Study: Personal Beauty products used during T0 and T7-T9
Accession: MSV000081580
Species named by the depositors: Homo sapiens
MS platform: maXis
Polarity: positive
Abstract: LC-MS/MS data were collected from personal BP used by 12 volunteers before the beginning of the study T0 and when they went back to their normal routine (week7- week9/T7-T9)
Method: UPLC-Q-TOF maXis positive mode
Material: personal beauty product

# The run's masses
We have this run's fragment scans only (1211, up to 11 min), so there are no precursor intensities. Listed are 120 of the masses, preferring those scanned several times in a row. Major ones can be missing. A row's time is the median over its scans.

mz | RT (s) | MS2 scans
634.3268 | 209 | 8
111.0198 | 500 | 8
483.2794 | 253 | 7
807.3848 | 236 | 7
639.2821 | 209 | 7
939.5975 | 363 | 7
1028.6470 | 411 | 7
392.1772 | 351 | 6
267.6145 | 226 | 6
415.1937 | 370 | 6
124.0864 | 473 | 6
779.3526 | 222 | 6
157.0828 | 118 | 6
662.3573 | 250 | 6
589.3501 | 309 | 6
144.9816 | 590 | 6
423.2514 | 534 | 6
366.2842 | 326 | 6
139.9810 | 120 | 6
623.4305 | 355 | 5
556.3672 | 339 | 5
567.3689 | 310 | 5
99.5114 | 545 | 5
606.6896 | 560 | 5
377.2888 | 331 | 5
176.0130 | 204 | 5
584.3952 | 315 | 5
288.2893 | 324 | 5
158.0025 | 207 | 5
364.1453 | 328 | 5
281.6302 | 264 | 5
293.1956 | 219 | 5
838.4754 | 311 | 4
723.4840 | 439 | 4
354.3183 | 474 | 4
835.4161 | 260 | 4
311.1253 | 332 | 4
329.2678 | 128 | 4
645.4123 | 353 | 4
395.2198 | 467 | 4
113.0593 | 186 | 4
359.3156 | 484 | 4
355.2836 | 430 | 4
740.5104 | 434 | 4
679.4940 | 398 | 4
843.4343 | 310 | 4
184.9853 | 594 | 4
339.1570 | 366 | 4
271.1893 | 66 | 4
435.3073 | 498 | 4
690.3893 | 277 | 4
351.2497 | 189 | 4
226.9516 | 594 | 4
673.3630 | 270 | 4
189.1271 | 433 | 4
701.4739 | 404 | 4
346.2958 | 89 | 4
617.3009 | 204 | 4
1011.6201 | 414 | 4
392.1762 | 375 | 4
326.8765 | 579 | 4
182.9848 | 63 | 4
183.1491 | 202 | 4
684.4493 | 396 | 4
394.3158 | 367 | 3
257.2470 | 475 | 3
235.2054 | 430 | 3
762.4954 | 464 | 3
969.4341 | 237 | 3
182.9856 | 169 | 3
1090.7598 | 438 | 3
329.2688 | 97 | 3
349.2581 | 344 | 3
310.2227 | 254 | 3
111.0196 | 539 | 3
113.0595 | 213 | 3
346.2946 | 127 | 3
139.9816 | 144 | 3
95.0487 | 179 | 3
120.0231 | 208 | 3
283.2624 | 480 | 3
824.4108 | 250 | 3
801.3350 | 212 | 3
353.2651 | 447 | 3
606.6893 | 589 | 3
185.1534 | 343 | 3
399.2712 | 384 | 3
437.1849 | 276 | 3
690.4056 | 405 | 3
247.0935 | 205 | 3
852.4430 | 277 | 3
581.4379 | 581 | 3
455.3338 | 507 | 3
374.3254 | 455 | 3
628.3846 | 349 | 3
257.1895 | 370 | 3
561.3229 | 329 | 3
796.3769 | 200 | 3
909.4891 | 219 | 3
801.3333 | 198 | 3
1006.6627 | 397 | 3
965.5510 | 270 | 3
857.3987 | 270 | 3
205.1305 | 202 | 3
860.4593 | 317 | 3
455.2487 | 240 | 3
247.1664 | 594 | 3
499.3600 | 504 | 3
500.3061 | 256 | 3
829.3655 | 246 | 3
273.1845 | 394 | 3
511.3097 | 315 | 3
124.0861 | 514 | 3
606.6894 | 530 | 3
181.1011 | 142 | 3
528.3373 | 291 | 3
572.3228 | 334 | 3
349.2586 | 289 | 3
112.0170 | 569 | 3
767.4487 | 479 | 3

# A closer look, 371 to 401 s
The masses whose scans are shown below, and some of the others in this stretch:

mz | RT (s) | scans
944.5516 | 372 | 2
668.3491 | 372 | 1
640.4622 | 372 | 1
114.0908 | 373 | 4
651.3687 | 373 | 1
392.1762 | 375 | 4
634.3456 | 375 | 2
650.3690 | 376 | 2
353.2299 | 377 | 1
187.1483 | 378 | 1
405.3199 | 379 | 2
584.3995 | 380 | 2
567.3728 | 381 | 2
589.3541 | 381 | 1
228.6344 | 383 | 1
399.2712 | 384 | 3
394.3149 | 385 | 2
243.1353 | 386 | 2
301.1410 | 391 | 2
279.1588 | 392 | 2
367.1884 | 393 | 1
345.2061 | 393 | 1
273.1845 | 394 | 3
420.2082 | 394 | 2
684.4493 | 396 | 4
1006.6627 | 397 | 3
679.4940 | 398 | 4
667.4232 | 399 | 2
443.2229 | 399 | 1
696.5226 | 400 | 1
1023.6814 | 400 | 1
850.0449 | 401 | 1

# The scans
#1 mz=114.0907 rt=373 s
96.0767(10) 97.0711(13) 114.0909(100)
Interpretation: Ion formula probably C6H12NO+. A better scan would help confirm this.

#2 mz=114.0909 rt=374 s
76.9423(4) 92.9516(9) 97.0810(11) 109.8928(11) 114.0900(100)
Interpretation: Ion formula probably C6H12NO+.

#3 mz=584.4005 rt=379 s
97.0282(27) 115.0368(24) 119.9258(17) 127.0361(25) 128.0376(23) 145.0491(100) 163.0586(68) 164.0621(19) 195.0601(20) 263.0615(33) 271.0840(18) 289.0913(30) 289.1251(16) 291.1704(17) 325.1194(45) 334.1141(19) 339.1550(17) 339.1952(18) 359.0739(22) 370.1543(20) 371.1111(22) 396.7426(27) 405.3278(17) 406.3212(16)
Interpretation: Ion formula probably C28H58NO11+.

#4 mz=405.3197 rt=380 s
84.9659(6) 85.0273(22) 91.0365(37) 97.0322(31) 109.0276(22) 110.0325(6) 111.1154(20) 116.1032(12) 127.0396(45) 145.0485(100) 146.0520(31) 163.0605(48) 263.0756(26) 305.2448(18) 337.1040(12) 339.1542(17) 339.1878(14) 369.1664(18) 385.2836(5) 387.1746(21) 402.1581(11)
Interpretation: Ion formula probably C22H45O6+. A better scan would help confirm this. (p = 0.72).
Candidates for C22H44O6 [M+H]+, with the chance of each:
2-hexadecoxy-6-(hydroxymethyl)oxane-3,4,5-triol, CCCCCCCCCCCCCCCCOC1OC(CO)C(O)C(O)C1O (24%)
3-hexadecoxy-6-(hydroxymethyl)oxane-2,4,5-triol, CCCCCCCCCCCCCCCCOC1C(O)OC(CO)C(O)C1O (3%)
2-[(1R)-1,2-dihydroxyethyl]-5-hexadecoxyoxolane-3,4-diol, CCCCCCCCCCCCCCCCOC1OC(C(O)CO)C(O)C1O (3%)
not listed (70%)
Annotated peaks:
m/z 85.0273 C4H5O2+
m/z 109.0276 C6H5O2+
m/z 111.1154 C8H15+
m/z 127.0396 C6H7O3+
m/z 145.0485 C6H9O4+
m/z 163.0605 C6H11O5+
m/z 305.2448 C20H33O2+

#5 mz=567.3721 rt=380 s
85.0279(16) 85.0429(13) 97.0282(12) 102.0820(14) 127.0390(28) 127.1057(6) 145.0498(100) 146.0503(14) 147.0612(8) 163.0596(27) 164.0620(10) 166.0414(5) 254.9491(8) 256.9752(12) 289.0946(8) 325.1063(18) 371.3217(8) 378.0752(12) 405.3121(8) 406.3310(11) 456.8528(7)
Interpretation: Ion formula probably C28H55O11+. (p = 0.53).
Annotated peaks:
m/z 85.0279 C4H5O2+
m/z 97.0282 C5H5O2+
m/z 127.0390 C6H7O3+
m/z 145.0498 C6H9O4+
m/z 163.0596 C6H11O5+

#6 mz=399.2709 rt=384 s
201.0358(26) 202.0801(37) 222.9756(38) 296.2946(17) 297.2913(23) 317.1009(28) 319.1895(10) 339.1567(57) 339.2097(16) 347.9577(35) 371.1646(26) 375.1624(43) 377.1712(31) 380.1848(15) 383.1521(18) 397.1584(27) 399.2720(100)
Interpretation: Ion formula probably C20H40NaO6+. This ion alone may not settle the call. Some main peaks are unassigned, so the spectrum may be mixed.

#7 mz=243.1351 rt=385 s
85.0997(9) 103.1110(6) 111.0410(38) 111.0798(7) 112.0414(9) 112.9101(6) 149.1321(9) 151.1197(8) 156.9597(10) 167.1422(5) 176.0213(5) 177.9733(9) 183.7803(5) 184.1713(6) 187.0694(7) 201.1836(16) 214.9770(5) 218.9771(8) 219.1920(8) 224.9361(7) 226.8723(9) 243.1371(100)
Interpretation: [M+Na]+ of C14H20O2, probably CCCC(=O)OC(C)(C)Cc1ccccc1.

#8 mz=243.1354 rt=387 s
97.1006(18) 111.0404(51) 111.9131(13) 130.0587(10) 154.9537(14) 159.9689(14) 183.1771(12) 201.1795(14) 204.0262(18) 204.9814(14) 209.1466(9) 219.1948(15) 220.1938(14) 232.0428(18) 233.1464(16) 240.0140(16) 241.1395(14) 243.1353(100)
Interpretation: [M+Na]+ of C14H20O2, probably CCCC(=O)OC(C)(C)Cc1ccccc1. Some main peaks are unassigned, so the spectrum may be mixed.

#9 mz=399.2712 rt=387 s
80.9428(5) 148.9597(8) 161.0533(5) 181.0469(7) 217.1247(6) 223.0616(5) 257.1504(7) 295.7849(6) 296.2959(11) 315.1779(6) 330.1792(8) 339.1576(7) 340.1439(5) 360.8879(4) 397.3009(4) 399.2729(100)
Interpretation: Ion formula probably C20H40NaO6+. This ion alone may not settle the call.

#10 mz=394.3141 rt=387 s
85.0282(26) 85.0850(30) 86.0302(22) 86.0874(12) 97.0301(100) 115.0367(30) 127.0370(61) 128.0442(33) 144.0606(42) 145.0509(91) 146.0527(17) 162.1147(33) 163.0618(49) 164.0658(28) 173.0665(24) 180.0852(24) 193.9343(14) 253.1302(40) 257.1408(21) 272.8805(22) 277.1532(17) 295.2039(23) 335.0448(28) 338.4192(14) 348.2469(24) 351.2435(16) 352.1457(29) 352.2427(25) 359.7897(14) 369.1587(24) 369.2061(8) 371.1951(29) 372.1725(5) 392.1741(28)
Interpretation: Ion formula probably C20H44NO6+. A better scan would help confirm this. Some main peaks are unassigned, so the spectrum may be mixed.

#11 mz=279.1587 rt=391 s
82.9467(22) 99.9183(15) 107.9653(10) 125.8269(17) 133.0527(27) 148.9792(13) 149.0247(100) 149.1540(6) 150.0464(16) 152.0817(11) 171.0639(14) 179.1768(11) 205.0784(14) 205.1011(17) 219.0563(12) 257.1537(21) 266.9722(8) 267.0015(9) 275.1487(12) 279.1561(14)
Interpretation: Ion formula probably C16H23O4+.

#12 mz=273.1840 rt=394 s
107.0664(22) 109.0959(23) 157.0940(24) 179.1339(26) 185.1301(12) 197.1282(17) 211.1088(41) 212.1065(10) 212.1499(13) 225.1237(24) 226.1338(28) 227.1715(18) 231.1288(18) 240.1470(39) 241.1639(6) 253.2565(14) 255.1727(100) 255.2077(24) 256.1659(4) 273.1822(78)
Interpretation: [M+H]+ of C18H24O2; best candidate, uncertain: Galaxolidone, CC1COC(=O)c2cc3c(cc21)C(C)(C)C(C)C3(C)C. Some main peaks are unassigned, so the spectrum may be mixed.

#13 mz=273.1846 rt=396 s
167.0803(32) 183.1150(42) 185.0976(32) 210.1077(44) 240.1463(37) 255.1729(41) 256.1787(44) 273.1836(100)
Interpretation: Ion formula probably C18H25O2+.

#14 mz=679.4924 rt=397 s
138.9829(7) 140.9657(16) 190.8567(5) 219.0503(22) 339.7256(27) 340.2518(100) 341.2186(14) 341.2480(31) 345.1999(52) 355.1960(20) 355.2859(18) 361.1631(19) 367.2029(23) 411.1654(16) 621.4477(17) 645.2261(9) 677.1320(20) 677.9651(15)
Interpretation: Possibly a dimer of the ion at 340.2518. Formula candidates: C36H72O9P+ 0.42.

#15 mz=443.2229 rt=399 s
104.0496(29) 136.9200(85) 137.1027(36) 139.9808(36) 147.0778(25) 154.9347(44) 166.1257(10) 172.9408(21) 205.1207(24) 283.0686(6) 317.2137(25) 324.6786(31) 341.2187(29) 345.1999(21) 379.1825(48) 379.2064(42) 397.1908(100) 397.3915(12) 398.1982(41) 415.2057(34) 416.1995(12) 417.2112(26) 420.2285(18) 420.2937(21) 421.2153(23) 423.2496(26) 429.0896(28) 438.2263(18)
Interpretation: Neutral losses: CH3NO to 398.1982, CH2O2 + H2O to 379.2064. Small ions: 104.0496 C7H6N+.

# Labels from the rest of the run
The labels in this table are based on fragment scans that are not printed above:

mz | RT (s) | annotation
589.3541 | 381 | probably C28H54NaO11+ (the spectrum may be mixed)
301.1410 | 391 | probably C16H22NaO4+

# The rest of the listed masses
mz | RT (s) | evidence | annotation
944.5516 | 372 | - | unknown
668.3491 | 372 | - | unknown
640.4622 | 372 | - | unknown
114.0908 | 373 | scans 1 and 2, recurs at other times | tentatively C6H12NO+ (perhaps background, or a peak's tail)
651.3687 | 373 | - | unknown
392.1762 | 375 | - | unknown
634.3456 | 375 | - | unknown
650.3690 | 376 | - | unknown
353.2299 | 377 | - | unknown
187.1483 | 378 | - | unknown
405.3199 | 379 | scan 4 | tentatively C22H45O6+
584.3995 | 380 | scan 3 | tentatively C28H58NO11+
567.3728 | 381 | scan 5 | tentatively C28H55O11+
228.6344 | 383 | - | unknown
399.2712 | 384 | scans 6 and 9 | tentatively C20H40NaO6+ (the spectrum may be mixed)
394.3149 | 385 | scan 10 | tentatively C20H44NO6+ (the spectrum may be mixed)
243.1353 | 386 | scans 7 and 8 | likely CCCC(=O)OC(C)(C)Cc1ccccc1, C14H20O2 [M+Na]+
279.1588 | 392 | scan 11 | tentatively C16H23O4+
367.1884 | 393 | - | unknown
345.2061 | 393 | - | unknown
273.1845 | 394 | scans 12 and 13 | tentatively Galaxolidone, C18H24O2 [M+H]+ (the spectrum may be mixed), usually a lab contaminant
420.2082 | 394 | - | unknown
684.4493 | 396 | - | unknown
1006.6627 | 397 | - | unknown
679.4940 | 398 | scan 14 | unknown
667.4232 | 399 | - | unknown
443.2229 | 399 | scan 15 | unknown
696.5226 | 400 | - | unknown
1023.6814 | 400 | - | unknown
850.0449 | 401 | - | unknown